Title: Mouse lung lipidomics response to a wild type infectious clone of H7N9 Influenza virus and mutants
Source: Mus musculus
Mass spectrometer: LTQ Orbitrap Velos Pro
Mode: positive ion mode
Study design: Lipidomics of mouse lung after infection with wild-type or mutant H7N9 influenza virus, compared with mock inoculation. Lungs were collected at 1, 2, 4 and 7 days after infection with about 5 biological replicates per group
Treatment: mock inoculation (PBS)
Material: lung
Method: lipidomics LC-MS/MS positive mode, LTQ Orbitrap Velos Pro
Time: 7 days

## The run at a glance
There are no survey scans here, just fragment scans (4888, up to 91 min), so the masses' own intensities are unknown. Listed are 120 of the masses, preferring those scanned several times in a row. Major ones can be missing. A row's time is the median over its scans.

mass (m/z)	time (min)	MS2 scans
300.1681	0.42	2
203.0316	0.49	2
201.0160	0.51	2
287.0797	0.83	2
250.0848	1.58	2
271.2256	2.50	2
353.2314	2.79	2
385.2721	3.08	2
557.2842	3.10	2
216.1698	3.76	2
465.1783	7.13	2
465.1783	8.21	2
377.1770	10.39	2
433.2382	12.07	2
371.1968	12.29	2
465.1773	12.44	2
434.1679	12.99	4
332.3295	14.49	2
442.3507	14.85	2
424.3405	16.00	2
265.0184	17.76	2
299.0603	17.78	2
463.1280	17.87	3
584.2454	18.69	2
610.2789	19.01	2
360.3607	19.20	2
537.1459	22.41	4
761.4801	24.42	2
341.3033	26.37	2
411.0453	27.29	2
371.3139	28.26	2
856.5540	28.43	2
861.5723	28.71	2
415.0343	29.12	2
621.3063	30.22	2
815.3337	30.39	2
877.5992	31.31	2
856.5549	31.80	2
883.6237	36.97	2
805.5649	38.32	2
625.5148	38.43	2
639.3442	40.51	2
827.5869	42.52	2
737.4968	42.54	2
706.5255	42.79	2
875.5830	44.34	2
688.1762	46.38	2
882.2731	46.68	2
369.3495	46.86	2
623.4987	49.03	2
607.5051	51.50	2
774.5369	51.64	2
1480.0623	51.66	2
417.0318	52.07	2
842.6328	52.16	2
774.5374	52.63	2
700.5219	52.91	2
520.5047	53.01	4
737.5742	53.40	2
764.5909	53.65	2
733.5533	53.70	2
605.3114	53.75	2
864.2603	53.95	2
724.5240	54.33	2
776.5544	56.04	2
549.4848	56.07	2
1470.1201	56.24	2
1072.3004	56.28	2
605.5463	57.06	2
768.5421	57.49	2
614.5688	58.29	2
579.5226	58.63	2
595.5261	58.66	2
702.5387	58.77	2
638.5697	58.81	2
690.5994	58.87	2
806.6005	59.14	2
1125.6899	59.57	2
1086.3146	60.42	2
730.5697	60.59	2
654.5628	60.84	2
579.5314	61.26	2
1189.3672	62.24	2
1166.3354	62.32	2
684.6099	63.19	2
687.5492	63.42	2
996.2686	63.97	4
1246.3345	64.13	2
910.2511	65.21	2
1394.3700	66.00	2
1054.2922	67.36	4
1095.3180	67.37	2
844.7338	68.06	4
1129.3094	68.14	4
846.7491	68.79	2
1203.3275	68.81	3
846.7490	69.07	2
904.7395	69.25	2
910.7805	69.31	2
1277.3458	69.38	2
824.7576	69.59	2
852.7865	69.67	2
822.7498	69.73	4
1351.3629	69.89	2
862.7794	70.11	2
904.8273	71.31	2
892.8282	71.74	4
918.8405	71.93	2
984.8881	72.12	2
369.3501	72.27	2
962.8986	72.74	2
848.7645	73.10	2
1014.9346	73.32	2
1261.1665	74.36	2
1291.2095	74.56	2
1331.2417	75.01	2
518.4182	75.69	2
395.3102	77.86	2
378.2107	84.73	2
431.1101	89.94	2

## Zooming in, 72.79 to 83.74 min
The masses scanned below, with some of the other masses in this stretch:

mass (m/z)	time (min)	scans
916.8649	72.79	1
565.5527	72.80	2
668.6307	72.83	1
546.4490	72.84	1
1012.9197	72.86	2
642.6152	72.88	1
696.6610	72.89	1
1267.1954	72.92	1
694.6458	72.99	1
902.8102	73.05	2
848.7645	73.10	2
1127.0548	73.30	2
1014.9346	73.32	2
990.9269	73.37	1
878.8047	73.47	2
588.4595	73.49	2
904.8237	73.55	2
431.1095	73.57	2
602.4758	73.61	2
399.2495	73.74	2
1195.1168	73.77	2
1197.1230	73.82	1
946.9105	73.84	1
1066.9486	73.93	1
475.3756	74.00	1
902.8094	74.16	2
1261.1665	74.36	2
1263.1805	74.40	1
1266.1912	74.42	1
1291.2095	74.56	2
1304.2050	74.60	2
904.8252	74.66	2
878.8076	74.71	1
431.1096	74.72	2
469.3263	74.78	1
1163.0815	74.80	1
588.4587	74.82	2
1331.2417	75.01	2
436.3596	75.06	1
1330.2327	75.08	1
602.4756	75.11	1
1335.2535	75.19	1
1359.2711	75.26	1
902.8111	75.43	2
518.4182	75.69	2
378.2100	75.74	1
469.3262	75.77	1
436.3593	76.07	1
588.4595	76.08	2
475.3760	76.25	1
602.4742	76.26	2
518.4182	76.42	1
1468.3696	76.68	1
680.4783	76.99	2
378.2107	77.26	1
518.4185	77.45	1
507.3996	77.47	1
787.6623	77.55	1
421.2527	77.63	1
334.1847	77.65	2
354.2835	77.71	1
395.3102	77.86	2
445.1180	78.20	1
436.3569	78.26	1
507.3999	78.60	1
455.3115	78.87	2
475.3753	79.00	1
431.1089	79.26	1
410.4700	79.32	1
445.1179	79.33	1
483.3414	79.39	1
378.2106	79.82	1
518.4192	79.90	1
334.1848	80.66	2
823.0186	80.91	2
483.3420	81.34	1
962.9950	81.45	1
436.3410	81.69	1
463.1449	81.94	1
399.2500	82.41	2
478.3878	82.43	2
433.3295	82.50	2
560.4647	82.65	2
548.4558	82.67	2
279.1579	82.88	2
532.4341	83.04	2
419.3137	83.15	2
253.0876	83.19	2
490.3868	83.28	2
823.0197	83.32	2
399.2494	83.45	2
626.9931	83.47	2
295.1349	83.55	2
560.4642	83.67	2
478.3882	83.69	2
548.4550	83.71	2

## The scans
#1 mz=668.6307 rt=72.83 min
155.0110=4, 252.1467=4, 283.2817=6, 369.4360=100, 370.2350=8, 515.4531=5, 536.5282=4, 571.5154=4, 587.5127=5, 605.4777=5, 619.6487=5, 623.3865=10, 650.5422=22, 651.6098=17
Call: The ion is C45H82NO2+. This scan alone may not settle the call.

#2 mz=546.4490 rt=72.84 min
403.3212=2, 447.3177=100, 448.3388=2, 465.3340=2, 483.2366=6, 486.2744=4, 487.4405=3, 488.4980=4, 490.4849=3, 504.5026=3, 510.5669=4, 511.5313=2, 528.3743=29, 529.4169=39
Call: Ion formula probably C34H60NO4+. Much of the strong signal is not assigned to this ion.

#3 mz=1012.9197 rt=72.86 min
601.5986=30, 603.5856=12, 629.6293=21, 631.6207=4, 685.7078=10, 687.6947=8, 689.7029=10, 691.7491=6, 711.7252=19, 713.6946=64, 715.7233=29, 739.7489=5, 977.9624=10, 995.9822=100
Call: Ion formula probably C65H122NO6+. This scan alone may not settle the call.

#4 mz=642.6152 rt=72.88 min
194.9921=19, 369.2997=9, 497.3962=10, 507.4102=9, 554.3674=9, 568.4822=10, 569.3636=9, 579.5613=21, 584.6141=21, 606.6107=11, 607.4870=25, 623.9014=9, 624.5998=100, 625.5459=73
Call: The ion is C43H80NO2+. This scan alone may not settle the call.

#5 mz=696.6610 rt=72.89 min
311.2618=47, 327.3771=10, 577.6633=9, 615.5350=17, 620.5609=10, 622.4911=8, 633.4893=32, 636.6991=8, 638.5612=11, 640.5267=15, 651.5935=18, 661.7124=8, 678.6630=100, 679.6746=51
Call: Ion formula probably C47H86NO2+.

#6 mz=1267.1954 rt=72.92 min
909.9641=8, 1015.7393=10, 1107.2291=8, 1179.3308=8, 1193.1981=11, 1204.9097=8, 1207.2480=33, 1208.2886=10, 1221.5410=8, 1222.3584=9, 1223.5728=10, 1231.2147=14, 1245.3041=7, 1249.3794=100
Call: Ion formula probably C86H156NO4+. Another ion of the same compound would help confirm this.

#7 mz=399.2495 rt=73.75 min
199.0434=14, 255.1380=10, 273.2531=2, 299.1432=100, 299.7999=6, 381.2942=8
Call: The ion is C18H40O7P+. This scan alone may not settle the call. Much of the strong signal is not assigned to this ion.

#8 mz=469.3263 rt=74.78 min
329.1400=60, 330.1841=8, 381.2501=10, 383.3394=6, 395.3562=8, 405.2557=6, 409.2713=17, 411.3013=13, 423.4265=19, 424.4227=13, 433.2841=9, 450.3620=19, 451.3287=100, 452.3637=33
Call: Ion formula probably C28H46NaO4+. Another ion of the same compound would help confirm this.

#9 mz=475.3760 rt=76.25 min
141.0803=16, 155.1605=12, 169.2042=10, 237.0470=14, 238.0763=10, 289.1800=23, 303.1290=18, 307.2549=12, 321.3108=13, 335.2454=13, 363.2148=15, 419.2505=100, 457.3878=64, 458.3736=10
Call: Ion formula probably C30H51O4+. This scan alone may not settle the call. Much of the strong signal is not assigned to this ion.

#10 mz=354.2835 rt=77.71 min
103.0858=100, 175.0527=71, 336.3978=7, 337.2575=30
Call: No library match. Formula: undetermined. Precursor loses NH3 to 337.2575. Low-mass fragments fit 103.0858 C4H11N2O+.

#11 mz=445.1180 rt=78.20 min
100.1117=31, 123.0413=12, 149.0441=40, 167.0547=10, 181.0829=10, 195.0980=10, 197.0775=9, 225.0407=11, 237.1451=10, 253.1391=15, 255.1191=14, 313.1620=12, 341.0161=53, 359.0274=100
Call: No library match. Formula: undetermined. Low-mass fragments fit 100.1117 C6H14N+.

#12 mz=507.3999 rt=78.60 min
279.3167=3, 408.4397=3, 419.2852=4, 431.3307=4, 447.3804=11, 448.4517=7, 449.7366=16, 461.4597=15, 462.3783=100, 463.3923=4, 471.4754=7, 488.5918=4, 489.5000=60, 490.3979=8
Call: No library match. Formula: undetermined. Precursor loses CH3NO to 462.3783, C2H4O2 to 447.3804.

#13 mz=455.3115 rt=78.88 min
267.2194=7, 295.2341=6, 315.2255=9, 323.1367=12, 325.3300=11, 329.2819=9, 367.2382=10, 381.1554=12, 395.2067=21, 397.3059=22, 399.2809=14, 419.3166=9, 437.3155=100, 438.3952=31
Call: Ion formula probably C27H44NaO4+. This scan alone may not settle the call.

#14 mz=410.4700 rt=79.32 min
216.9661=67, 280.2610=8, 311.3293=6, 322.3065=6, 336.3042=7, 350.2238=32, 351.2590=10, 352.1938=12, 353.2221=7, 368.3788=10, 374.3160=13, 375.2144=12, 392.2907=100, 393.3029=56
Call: Ion formula probably C28H60N+.

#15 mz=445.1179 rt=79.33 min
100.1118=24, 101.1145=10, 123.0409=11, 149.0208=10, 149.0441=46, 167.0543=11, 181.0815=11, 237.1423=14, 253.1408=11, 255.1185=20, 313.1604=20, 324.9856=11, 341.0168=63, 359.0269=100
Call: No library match. Formula: undetermined. Low-mass fragments fit 100.1118 C6H14N+.

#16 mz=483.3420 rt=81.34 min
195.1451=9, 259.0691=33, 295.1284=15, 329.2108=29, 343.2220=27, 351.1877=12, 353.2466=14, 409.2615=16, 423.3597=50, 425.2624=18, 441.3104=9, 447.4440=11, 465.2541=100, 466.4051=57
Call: Ion formula probably C29H48NaO4+. Another ion of the same compound would help confirm this.

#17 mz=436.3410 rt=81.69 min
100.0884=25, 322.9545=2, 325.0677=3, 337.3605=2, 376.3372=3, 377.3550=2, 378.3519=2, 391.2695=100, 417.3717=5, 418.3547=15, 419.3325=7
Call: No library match. Ranked ion formulas (unconfirmed): C26H46NO4+, score 0.18.

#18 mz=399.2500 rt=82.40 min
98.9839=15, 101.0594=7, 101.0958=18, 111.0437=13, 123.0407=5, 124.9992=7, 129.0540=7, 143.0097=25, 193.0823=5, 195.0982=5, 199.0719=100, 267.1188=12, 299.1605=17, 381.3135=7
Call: [M+H]+ of C18H39O7P; probably Tri(butoxyethyl)phosphate, CCCCOCCOP(=O)(OCCOCCCC)OCCOCCCC or a near isomer. Likely class: Organic phosphoric acids and derivatives.
Ranked candidates for C18H39O7P [M+H]+: 44% Tri(butoxyethyl)phosphate, CCCCOCCOP(=O)(OCCOCCCC)OCCOCCCC; 56% something else
Annotated peaks: 299.1605 C12H28O6P+; 199.0719 C6H16O5P+; 143.0097 C2H8O5P+; 129.0540 C6H9O3+; 124.9992 C2H6O4P+; 111.0437 C6H7O2+; 101.0958 C6H13O+; 101.0594 C5H9O2+; 98.9839 H4O4P+

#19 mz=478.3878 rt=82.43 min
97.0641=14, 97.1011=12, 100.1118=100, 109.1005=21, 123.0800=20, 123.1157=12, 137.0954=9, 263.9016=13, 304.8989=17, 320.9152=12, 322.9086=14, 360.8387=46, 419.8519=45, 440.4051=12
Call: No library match. Formula: undetermined. Low-mass fragments fit 137.0954 C9H13O+, 123.1157 C9H15+, 123.0800 C8H11O+, 109.1005 C8H13+, 100.1118 C6H14N+, 97.1011 C7H13+.

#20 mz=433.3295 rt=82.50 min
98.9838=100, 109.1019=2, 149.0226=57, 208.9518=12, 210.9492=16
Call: Ion formula probably C27H45O4+. Much of the strong signal is not assigned to this ion.

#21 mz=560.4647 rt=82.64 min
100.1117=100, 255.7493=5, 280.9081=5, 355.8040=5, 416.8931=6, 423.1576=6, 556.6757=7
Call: Ion formula probably C35H62NO4+.
Annotated peaks: 100.1117 C6H14N+

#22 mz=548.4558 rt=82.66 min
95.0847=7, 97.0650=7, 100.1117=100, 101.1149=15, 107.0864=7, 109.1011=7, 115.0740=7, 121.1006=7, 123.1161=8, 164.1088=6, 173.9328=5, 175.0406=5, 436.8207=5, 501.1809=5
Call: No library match. Formula: undetermined. Low-mass fragments fit 123.1161 C9H15+, 121.1006 C9H13+, 109.1011 C8H13+, 100.1117 C6H14N+, 97.0650 C6H9O+, 95.0847 C7H11+.

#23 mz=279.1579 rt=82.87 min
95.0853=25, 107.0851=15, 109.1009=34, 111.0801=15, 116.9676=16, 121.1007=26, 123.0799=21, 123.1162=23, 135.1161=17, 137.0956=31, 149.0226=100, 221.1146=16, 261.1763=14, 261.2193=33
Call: C16H23O4+; most likely C16H22O4 as [M+H]+. No structure assigned. Likely class: Benzene and substituted derivatives.
Ranked candidates for C16H22O4 [M+H]+: 20% Dibutyl phthalate, CCCCOC(=O)c1ccccc1C(=O)OCCCC; 9% Diisobutyl phthalate, CC(C)COC(=O)c1ccccc1C(=O)OCC(C)C; 6% MEHP, CCCCC(CC)COC(=O)c1ccccc1C(=O)O; 4% Octyl hydrogen phthalate, CCCCCCCCOC(=O)c1ccccc1C(=O)O; 61% something else
Annotated peaks: 149.0226 C8H5O3+; 137.0956 C9H13O+; 135.1161 C10H15+; 123.1162 C9H15+; 123.0799 C8H11O+; 121.1007 C9H13+; 111.0801 C7H11O+; 109.1009 C8H13+; 107.0851 C8H11+; 95.0853 C7H11+

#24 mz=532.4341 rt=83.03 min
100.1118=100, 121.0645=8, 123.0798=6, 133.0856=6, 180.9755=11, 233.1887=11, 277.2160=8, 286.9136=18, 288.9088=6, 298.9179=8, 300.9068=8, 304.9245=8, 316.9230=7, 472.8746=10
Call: Ion formula probably C33H58NO4+. This scan alone may not settle the call.
Annotated peaks: 277.2160 C18H29O2+; 233.1887 C16H25O+; 123.0798 C8H11O+; 121.0645 C8H9O+; 100.1118 C6H14N+

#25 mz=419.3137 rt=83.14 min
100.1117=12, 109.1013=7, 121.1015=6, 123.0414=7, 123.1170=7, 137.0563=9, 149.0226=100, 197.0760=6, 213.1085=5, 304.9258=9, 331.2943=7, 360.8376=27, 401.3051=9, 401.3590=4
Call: Ion formula probably C26H43O4+. Likely class: Benzene and substituted derivatives.
Annotated peaks: 401.3051 C26H41O3+ (loss of H2O); 149.0226 C8H5O3+; 123.1170 C9H15+; 121.1015 C9H13+; 109.1013 C8H13+

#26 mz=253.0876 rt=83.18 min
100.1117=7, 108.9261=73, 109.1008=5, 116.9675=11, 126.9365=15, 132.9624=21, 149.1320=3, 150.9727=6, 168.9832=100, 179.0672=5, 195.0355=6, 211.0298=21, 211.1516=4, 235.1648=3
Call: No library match. Formula: undetermined. Low-mass fragments fit 109.1008 C8H13+.

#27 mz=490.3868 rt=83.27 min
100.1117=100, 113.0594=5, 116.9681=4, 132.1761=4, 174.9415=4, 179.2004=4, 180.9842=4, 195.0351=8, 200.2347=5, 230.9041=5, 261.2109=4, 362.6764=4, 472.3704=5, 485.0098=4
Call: Ion formula probably C30H52NO4+. This scan alone may not settle the call.
Annotated peaks: 113.0594 C6H9O2+; 100.1117 C6H14N+

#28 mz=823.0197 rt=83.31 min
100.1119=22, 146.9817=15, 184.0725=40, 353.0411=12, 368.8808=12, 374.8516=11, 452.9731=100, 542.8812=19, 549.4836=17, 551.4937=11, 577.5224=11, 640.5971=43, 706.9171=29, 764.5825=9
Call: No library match. Formula: undetermined. Low-mass fragments fit 100.1119 C6H14N+.

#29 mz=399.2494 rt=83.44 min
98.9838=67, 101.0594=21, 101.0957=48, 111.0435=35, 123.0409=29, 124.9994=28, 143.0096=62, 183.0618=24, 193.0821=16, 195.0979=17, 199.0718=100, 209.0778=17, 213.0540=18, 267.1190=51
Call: [M+H]+ of C18H39O7P; probably Tri(butoxyethyl)phosphate, CCCCOCCOP(=O)(OCCOCCCC)OCCOCCCC or a near isomer. Likely class: Organic phosphoric acids and derivatives.
Ranked candidates for C18H39O7P [M+H]+: 39% Tri(butoxyethyl)phosphate, CCCCOCCOP(=O)(OCCOCCCC)OCCOCCCC; 61% something else
Annotated peaks: 199.0718 C6H16O5P+; 143.0096 C2H8O5P+; 124.9994 C2H6O4P+; 111.0435 C6H7O2+; 101.0957 C6H13O+; 101.0594 C5H9O2+; 98.9838 H4O4P+

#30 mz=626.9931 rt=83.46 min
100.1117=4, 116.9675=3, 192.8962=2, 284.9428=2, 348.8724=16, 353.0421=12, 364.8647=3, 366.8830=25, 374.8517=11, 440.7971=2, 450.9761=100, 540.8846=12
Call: Reads as inorganic or metal-containing ion.

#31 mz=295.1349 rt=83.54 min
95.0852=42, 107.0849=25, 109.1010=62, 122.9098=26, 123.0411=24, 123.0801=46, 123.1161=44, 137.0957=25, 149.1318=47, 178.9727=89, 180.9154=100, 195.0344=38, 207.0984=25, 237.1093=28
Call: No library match. Formula: undetermined. Low-mass fragments fit 149.1318 C11H17+, 137.0957 C9H13O+, 123.1161 C9H15+, 123.0801 C8H11O+, 109.1010 C8H13+, 107.0849 C8H11+, 95.0852 C7H11+.

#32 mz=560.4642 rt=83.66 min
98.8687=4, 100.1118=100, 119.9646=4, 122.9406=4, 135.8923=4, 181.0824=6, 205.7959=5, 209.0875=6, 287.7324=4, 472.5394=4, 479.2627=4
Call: Ion formula probably C35H62NO4+.
Annotated peaks: 100.1118 C6H14N+

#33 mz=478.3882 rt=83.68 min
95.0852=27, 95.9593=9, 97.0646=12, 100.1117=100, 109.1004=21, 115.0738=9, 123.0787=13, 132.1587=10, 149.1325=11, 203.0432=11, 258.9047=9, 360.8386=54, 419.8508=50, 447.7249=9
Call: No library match. Formula: undetermined. Low-mass fragments fit 149.1325 C11H17+, 109.1004 C8H13+, 100.1117 C6H14N+, 97.0646 C6H9O+, 95.0852 C7H11+.

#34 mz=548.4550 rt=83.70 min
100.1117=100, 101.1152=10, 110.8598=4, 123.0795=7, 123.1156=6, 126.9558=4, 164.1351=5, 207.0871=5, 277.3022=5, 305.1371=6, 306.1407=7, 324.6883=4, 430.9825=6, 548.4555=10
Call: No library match. Ranked ion formulas (unconfirmed): C36H58N3O+, score 0.10. Low-mass fragments fit 123.1156 C9H15+, 100.1117 C6H14N+.

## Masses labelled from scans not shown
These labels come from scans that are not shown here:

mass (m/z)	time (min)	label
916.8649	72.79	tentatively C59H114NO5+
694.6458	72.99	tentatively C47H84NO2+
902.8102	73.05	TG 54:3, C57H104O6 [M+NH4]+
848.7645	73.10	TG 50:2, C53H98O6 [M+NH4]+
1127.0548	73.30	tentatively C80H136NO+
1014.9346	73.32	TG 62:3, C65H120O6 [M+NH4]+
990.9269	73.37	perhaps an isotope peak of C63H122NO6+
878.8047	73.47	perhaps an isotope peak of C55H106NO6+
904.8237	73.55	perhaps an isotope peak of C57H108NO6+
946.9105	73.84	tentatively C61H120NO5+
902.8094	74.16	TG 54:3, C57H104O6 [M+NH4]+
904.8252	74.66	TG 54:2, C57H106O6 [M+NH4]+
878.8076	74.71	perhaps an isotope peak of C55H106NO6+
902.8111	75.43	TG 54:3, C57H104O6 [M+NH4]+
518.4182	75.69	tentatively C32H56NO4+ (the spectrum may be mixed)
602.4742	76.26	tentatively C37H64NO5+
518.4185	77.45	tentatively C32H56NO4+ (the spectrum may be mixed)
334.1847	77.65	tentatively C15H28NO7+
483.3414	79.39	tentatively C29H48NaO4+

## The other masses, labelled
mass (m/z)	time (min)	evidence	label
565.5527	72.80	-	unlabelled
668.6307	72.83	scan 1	probably C45H82NO2+
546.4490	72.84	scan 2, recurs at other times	tentatively C34H60NO4+ (the spectrum may be mixed) (perhaps background, or a peak's tail)
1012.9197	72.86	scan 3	tentatively C65H122NO6+
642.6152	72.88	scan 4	probably C43H80NO2+
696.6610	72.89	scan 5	tentatively C47H86NO2+
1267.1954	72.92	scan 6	tentatively C86H156NO4+
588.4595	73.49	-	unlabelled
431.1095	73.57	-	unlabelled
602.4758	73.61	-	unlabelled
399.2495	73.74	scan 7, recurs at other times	probably C18H40O7P+ (the spectrum may be mixed) (perhaps background, or a peak's tail)
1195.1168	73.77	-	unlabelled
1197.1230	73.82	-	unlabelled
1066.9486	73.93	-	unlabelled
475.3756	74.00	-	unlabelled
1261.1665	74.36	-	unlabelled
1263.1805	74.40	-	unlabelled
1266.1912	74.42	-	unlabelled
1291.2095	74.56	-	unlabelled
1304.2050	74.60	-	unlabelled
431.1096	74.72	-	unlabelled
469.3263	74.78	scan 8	tentatively C28H46NaO4+
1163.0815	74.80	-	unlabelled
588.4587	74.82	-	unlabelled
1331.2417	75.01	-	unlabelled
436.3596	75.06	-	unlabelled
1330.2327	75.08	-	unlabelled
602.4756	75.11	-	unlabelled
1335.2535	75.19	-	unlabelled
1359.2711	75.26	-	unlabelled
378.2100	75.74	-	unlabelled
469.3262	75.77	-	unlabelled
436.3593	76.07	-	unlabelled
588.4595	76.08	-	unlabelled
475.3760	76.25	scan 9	tentatively C30H51O4+ (the spectrum may be mixed)
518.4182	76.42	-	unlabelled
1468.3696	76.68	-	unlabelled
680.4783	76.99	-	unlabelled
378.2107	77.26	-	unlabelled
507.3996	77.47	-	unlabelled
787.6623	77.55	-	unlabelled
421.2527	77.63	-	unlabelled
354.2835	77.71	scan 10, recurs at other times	unlabelled (perhaps background, or a peak's tail)
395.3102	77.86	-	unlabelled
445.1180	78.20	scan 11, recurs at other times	unlabelled (perhaps background, or a peak's tail)
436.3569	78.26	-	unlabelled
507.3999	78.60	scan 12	unlabelled
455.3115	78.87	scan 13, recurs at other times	tentatively C27H44NaO4+ (perhaps background, or a peak's tail)
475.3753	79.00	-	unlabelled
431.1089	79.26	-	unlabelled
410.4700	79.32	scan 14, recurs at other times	tentatively C28H60N+ (perhaps background, or a peak's tail)
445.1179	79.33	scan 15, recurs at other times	unlabelled (perhaps background, or a peak's tail)
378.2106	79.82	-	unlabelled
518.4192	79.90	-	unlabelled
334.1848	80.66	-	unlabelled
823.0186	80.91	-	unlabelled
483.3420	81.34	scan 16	tentatively C29H48NaO4+
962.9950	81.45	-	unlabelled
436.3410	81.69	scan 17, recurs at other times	unlabelled (perhaps background, or a peak's tail)
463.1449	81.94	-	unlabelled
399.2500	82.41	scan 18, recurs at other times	likely Tri(butoxyethyl)phosphate or an isomer, C18H39O7P [M+H]+, usually a lab contaminant (perhaps background, or a peak's tail)
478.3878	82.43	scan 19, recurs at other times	unlabelled (perhaps background, or a peak's tail)
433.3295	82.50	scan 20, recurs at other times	tentatively C27H45O4+ (the spectrum may be mixed) (perhaps background, or a peak's tail)
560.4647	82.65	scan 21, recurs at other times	tentatively C35H62NO4+ (perhaps background, or a peak's tail)
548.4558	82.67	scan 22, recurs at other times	unlabelled (perhaps background, or a peak's tail)
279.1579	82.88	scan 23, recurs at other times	probably C16H22O4 [M+H]+ (perhaps background, or a peak's tail)
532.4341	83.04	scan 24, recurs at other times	tentatively C33H58NO4+ (perhaps background, or a peak's tail)
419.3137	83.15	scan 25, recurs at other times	tentatively C26H43O4+ (perhaps background, or a peak's tail)
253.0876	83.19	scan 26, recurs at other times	unlabelled (perhaps background, or a peak's tail)
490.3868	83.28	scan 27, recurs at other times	tentatively C30H52NO4+ (perhaps background, or a peak's tail)
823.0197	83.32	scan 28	unlabelled
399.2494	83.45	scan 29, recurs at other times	likely Tri(butoxyethyl)phosphate or an isomer, C18H39O7P [M+H]+, usually a lab contaminant (perhaps background, or a peak's tail)
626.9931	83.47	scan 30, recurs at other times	probably an inorganic or metal-containing ion (perhaps background, or a peak's tail)
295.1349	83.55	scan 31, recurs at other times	unlabelled (perhaps background, or a peak's tail)
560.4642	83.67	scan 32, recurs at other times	tentatively C35H62NO4+ (perhaps background, or a peak's tail)
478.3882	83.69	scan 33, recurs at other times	unlabelled (perhaps background, or a peak's tail)
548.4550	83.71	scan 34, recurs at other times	unlabelled (perhaps background, or a peak's tail)